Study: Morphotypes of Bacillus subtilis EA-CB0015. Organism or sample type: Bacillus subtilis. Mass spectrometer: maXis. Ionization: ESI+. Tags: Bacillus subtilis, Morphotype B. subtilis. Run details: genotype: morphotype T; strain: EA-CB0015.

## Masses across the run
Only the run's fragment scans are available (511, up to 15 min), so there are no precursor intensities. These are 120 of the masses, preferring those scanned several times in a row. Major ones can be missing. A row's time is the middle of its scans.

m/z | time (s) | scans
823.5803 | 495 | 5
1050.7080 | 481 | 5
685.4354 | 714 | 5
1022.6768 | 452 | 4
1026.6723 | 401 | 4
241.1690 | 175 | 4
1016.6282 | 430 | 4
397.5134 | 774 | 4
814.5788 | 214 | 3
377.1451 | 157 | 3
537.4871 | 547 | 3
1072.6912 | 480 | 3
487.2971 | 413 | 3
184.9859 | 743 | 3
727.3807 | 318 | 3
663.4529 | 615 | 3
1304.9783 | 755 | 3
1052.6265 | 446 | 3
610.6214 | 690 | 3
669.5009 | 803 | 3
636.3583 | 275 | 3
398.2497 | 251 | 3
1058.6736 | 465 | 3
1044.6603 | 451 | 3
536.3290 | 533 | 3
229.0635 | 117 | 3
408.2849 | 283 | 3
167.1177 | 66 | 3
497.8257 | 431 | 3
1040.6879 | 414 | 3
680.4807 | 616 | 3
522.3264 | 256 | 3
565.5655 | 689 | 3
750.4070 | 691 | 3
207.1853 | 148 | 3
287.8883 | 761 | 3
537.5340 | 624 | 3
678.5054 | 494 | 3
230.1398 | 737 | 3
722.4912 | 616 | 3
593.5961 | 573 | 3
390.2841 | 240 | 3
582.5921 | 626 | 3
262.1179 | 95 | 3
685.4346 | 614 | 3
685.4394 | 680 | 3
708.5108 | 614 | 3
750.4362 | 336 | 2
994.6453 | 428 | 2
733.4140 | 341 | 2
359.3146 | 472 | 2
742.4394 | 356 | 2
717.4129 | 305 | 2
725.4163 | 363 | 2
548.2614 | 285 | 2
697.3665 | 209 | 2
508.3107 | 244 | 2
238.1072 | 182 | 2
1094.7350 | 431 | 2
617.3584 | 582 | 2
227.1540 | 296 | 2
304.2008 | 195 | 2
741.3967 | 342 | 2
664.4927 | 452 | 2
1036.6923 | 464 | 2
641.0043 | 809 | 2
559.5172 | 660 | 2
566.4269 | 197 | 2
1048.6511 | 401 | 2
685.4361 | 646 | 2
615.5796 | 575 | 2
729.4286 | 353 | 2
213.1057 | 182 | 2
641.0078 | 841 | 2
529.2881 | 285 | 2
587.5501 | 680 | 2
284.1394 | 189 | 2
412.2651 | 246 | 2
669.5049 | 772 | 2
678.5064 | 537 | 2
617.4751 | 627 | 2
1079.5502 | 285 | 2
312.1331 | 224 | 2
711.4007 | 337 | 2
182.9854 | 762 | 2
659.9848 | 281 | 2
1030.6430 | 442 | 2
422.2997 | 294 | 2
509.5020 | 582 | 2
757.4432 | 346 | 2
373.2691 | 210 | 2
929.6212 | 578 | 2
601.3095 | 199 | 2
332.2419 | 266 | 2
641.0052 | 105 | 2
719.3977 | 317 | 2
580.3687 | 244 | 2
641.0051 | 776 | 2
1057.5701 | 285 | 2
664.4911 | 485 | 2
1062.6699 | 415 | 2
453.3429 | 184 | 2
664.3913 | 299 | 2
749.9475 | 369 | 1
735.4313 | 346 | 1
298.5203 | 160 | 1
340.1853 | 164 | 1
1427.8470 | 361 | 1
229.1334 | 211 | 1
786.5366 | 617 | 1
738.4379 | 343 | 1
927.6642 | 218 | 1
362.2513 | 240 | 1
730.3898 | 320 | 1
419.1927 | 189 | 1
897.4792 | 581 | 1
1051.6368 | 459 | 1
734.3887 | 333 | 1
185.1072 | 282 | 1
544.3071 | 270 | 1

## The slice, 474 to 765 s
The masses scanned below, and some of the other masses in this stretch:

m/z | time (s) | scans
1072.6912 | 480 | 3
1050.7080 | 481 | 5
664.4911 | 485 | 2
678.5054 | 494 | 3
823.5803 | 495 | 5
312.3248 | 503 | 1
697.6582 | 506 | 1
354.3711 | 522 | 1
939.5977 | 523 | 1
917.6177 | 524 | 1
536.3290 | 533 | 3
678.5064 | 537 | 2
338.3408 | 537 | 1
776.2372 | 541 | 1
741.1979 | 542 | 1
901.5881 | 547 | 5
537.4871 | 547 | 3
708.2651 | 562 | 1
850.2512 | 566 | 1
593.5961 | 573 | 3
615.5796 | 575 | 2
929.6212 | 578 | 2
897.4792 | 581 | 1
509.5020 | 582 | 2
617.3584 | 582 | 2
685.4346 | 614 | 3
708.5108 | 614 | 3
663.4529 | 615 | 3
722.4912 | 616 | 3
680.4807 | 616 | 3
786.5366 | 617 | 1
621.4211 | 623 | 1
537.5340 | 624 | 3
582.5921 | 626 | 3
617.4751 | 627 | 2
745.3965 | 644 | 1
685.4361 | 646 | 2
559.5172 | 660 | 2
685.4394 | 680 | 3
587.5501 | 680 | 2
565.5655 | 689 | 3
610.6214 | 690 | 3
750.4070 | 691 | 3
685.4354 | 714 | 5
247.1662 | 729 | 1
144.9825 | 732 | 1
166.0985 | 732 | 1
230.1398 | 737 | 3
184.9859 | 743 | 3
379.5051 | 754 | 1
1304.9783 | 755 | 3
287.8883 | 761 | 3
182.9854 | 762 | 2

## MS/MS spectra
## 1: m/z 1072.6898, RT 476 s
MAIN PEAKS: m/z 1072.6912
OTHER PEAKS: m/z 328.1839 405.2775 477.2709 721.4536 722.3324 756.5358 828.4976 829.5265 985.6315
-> Likely formula C54H95N7O13 ([M+Na]+, ion C54H95N7NaO13+). This scan alone may not settle the call. Estimated probability 0.74.

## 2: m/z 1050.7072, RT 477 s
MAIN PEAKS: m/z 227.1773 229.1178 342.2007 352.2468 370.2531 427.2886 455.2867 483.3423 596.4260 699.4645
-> Elutes with scan 1, and together they fit one molecule, C54H95N7O13, as [M+Na]+ there and [M+H]+ here. The ion is then C54H96N7O13+.
Peaks:
- m/z 229.1178 C10H17N2O4+
- m/z 227.1773 C12H23N2O2+

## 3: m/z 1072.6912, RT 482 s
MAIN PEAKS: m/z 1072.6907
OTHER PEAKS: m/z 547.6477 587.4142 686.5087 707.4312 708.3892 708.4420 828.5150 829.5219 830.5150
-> Likely formula C54H95N7O13 ([M+Na]+, ion C54H95N7NaO13+). This scan alone may not settle the call. Estimated probability 0.73.

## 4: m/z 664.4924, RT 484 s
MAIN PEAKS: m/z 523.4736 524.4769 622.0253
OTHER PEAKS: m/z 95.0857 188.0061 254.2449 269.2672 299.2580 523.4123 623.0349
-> phosphatidylethanolamine; PE 30:0; C35H70NO8P; [M+H]+. Only the total of carbons and double bonds is known.
Peaks:
- m/z 523.4736 C33H63O4+
- m/z 523.4123 C28H60O6P+
- m/z 299.2580 C18H35O3+
- m/z 95.0857 C7H11+

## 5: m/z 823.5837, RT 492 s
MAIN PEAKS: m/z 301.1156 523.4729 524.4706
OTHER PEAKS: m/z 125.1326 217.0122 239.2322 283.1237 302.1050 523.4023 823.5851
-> Low-mass fragments fit 125.1326 C9H17+. No confident formula. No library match.

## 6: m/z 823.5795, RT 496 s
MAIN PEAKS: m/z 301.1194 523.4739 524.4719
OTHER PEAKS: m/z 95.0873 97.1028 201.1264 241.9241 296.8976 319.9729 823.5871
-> Low-mass fragments fit 97.1028 C7H13+, 95.0873 C7H11+. No confident formula. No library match.

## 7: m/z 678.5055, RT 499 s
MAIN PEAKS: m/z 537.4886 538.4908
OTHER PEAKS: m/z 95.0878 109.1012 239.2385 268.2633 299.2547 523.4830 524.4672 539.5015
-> Lipid: PE 31:0 (C36H72NO8P, [M+H]+).
Peaks:
- m/z 537.4886 C34H65O4+
- m/z 524.4672 C32H62NO4+
- m/z 268.2633 C17H34NO+
- m/z 109.1012 C8H13+

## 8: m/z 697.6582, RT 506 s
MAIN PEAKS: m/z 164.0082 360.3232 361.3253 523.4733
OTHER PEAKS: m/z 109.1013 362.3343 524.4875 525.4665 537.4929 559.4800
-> Composition C44H86N2NaO2+; not identified further. Another ion of the same compound would help confirm this. Estimated probability 0.93.
Peaks:
- m/z 525.4665 C34H62NaO2+
- m/z 360.3232 C22H43NNaO+
- m/z 109.1013 C8H13+

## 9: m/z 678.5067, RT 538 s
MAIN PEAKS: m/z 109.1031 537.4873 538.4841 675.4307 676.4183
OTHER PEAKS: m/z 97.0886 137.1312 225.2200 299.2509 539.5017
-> Lipid: PE 31:0 (C36H72NO8P, [M+H]+). Only the total of carbons and double bonds is known.
Peaks:
- m/z 539.5017 C34H67O4+
- m/z 538.4841 C33H64NO4+
- m/z 537.4873 C34H65O4+
- m/z 225.2200 C15H29O+

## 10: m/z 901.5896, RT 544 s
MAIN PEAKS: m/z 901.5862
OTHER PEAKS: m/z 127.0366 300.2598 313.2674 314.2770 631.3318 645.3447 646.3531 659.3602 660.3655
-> No confident formula. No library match.

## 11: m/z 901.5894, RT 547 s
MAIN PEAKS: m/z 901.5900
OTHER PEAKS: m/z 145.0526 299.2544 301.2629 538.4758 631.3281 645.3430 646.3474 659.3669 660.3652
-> No confident formula. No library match.

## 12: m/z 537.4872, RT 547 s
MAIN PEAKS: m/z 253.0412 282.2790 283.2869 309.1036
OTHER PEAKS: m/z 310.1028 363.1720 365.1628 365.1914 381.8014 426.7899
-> Tentative composition C34H65O4+. Another ion of the same compound would help confirm this. Some main peaks are unassigned, so the spectrum may be mixed.

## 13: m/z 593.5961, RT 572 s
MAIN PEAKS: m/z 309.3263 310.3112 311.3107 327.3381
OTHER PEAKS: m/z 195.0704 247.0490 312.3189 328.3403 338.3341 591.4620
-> [M+H]+ of C38H76N2O2; a weak lead is CCCCCCCCCCCCCCCCCC(=O)NCCNC(=O)CCCCCCCCCCCCCCCCC or something close to it. This scan alone may not settle the call. Estimated probability 0.61.
Peaks:
- m/z 327.3381 C20H43N2O+
- m/z 310.3112 C20H40NO+
- m/z 309.3263 C20H41N2+

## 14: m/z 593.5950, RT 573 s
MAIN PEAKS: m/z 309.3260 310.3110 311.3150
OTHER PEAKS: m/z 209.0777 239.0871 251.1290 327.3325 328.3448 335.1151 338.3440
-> [M+H]+ of C38H76N2O2; probably CCCCCCCCCCCCCCCCCC(=O)NCCNC(=O)CCCCCCCCCCCCCCCCC or a near isomer. Estimated probability 0.74. Likely class: Fatty Acyls.
Peaks:
- m/z 310.3110 C20H40NO+
- m/z 309.3260 C20H41N2+

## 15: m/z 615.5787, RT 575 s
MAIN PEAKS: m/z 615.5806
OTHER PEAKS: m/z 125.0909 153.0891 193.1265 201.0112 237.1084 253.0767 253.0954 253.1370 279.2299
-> Appears at about the same time as scan 14, and the two masses fit one molecule, C38H76N2O2, as [M+H]+ there and [M+Na]+ here. The ion is then C38H76N2NaO2+.

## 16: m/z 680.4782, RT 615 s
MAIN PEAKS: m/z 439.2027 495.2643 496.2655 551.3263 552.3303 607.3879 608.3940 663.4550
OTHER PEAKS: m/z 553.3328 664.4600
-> [M+NH4]+ of C42H63O4P, probably Tris(2,4-di-tert-butylphenyl)phosphate, CC(C)(C)c1ccc(OP(=O)(Oc2ccc(C(C)(C)C)cc2C(C)(C)C)Oc2ccc(C(C)(C)C)cc2C(C)(C)C)c(C(C)(C)C)c1. Estimated probability 0.80.
Peaks:
- m/z 663.4550 C42H64O4P+
- m/z 607.3879 C38H56O4P+
- m/z 551.3263 C34H48O4P+
- m/z 495.2643 C30H40O4P+
- m/z 439.2027 C26H32O4P+
Candidates for C42H63O4P [M+NH4]+, with the chance of each:
- Tris(2,4-di-tert-butylphenyl)phosphate, CC(C)(C)c1ccc(OP(=O)(Oc2ccc(C(C)(C)C)cc2C(C)(C)C)Oc2ccc(C(C)(C)C)cc2C(C)(C)C)c(C(C)(C)C)c1: 0.80
- not listed: 0.20

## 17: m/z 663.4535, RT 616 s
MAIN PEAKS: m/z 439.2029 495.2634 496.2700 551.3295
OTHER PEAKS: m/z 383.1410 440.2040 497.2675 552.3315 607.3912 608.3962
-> Comes out with scan 16, and the two masses fit one molecule, C42H63O4P, as [M+NH4]+ there and [M+H]+ here. Tris(2,4-di-tert-butylphenyl)phosphate, C42H63O4P, [M+H]+, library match (level 2). SMILES CC(C)(C)c1ccc(OP(=O)(Oc2ccc(C(C)(C)C)cc2C(C)(C)C)Oc2ccc(C(C)(C)C)cc2C(C)(C)C)c(C(C)(C)C)c1.
Peaks:
- m/z 607.3912 C38H56O4P+
- m/z 551.3295 C34H48O4P+
- m/z 495.2634 C30H40O4P+
- m/z 439.2029 C26H32O4P+
- m/z 383.1410 C22H24O4P+

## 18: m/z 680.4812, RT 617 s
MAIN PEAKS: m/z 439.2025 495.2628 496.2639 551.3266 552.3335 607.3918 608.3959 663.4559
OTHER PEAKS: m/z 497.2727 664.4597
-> Tentative composition C42H67NO4P+. Estimated probability 0.86.
Peaks:
- m/z 663.4559 C42H64O4P+
- m/z 607.3918 C38H56O4P+
- m/z 551.3266 C34H48O4P+
- m/z 495.2628 C30H40O4P+
- m/z 439.2025 C26H32O4P+

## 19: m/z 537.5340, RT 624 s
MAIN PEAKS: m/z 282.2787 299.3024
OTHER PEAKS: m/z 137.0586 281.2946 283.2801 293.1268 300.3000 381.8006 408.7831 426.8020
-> [M+H]+ of C34H68N2O2; a weak lead is N-[2-(hexadecanoylamino)ethyl]hexadecanamide, CCCCCCCCCCCCCCCC(=O)NCCNC(=O)CCCCCCCCCCCCCCC or something close to it. Estimated probability 0.69.
Peaks:
- m/z 282.2787 C18H36NO+
- m/z 281.2946 C18H37N2+

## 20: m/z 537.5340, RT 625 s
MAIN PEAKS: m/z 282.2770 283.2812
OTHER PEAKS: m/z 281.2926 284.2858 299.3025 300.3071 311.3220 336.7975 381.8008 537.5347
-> Composition C34H69N2O2+; not identified further. This scan alone may not settle the call.

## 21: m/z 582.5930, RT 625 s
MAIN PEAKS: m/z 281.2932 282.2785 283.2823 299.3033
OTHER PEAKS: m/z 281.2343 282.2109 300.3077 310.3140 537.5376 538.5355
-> [M+NH4]+ of C36H72N2O2; a weak lead is N-[2-(hexadecanoylamino)ethyl]octadecanamide, CCCCCCCCCCCCCCCCCC(=O)NCCNC(=O)CCCCCCCCCCCCCCC or something close to it. Estimated probability 0.70.
Peaks:
- m/z 538.5355 C33H68N3O2+
- m/z 537.5376 C34H69N2O2+
- m/z 282.2785 C18H36NO+

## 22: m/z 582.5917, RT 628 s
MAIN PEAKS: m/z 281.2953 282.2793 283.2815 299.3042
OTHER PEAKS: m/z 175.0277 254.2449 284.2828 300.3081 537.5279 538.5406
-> [M+NH4]+ of C36H72N2O2; a weak lead is N-[2-(hexadecanoylamino)ethyl]octadecanamide, CCCCCCCCCCCCCCCCCC(=O)NCCNC(=O)CCCCCCCCCCCCCCC or something close to it. Estimated probability 0.70.
Peaks:
- m/z 299.3042 C18H39N2O+
- m/z 282.2793 C18H36NO+
- m/z 281.2953 C18H37N2+

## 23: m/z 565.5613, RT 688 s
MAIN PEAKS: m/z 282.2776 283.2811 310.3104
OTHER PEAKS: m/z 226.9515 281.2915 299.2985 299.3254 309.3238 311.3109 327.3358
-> [M+H]+ of C36H72N2O2; a weak lead is N-[2-(hexadecanoylamino)ethyl]octadecanamide, CCCCCCCCCCCCCCCCCC(=O)NCCNC(=O)CCCCCCCCCCCCCCC or something close to it. This scan alone may not settle the call. Estimated probability 0.68.
Peaks:
- m/z 327.3358 C20H43N2O+
- m/z 310.3104 C20H40NO+
- m/z 282.2776 C18H36NO+

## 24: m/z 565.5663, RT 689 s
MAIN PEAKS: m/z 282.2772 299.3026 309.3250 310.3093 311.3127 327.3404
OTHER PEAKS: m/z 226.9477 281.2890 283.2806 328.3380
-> Composition C36H73N2O2+; not identified further. This scan alone may not settle the call.

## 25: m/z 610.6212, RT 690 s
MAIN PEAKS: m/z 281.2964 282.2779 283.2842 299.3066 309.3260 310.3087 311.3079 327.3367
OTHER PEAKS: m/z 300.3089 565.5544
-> Candidate ion formulas, none certain: C38H80N3O2+, score 0.24. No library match.

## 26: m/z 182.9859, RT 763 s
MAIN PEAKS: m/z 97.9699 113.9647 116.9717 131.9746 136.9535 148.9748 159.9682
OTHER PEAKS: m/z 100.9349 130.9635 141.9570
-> Likely inorganic or metal-containing ion. Estimated probability 0.80.

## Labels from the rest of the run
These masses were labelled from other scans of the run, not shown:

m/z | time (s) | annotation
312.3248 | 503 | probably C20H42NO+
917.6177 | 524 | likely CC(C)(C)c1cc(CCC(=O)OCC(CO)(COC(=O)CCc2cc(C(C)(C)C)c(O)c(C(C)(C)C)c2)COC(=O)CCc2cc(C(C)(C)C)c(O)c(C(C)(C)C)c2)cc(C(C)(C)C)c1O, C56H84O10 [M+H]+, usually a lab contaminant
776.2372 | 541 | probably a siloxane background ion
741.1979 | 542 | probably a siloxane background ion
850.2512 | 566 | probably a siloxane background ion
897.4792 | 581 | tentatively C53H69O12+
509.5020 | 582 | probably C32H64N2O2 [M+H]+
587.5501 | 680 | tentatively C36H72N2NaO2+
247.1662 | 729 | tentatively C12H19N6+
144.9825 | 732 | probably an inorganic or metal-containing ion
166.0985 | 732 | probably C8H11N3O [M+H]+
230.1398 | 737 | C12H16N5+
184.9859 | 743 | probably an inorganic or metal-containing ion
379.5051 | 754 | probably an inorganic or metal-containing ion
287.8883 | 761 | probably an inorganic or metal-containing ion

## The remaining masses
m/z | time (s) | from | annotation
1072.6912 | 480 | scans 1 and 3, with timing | probably [M+Na]+ of the molecule that gives 1050.7080 (C54H95N7O13)
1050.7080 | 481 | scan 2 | probably C54H95N7O13 [M+H]+
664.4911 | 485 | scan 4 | PE 30:0, C35H70NO8P [M+H]+
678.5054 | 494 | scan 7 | PE 31:0, C36H72NO8P [M+H]+
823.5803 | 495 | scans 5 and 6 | unknown
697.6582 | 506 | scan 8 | probably C44H86N2NaO2+
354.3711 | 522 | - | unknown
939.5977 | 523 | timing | probably [M+Na]+ of the molecule that gives 917.6177 (C56H84O10), usually a lab contaminant
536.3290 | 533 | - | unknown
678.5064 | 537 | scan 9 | PE 31:0, C36H72NO8P [M+H]+
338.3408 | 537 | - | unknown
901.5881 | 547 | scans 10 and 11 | unknown
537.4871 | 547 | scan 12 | tentatively C34H65O4+ (the spectrum may be mixed)
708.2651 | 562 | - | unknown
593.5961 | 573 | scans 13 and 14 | likely CCCCCCCCCCCCCCCCCC(=O)NCCNC(=O)CCCCCCCCCCCCCCCCC or an isomer, C38H76N2O2 [M+H]+, usually a lab contaminant
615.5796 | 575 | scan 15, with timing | probably [M+Na]+ of the molecule that gives 593.5961 (C38H76N2O2), usually a lab contaminant
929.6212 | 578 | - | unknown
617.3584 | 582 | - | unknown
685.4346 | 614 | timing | probably [M+Na]+ of the molecule that gives 663.4529 (putatively Tris(2,4-di-tert-butylphenyl)phosphate), usually a lab contaminant
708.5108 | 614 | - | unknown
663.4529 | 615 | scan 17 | putatively Tris(2,4-di-tert-butylphenyl)phosphate, C42H63O4P [M+H]+, usually a lab contaminant
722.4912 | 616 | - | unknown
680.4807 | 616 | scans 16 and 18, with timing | probably [M+NH4]+ of the molecule that gives 663.4529 (putatively Tris(2,4-di-tert-butylphenyl)phosphate), usually a lab contaminant
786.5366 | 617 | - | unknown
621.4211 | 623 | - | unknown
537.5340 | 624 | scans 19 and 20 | tentatively N-[2-(hexadecanoylamino)ethyl]hexadecanamide or an isomer, C34H68N2O2 [M+H]+, usually a lab contaminant
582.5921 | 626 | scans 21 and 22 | tentatively N-[2-(hexadecanoylamino)ethyl]octadecanamide or an isomer, C36H72N2O2 [M+NH4]+, usually a lab contaminant
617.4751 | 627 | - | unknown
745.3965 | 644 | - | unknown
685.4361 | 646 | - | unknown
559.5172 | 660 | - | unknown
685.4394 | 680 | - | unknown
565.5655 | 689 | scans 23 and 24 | tentatively N-[2-(hexadecanoylamino)ethyl]octadecanamide or an isomer, C36H72N2O2 [M+H]+, usually a lab contaminant
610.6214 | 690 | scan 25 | unknown
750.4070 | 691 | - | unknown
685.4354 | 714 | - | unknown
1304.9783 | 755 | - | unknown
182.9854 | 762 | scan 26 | probably an inorganic or metal-containing ion

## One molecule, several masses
- At 481 s, 2 masses probably come from one molecule, C54H95N7O13: 1050.7080 [M+H]+ and 1072.6912 [M+Na]+.
- At 524 s, 2 masses probably come from one molecule, likely CC(C)(C)c1cc(CCC(=O)OCC(CO)(COC(=O)CCc2cc(C(C)(C)C)c(O)c(C(C)(C)C)c2)COC(=O)CCc2cc(C(C)(C)C)c(O)c(C(C)(C)C)c2)cc(C(C)(C)C)c1O (C56H84O10), usually a lab contaminant: 917.6177 [M+H]+ and 939.5977 [M+Na]+.
- At 573 s, 2 masses probably come from one molecule, likely CCCCCCCCCCCCCCCCCC(=O)NCCNC(=O)CCCCCCCCCCCCCCCCC or an isomer (C38H76N2O2), usually a lab contaminant: 593.5961 [M+H]+ and 615.5796 [M+Na]+.
- At 615 s, 3 masses probably come from one molecule, putatively Tris(2,4-di-tert-butylphenyl)phosphate (C42H63O4P), usually a lab contaminant: 663.4529 [M+H]+, 685.4346 [M+Na]+ and 680.4807 [M+NH4]+.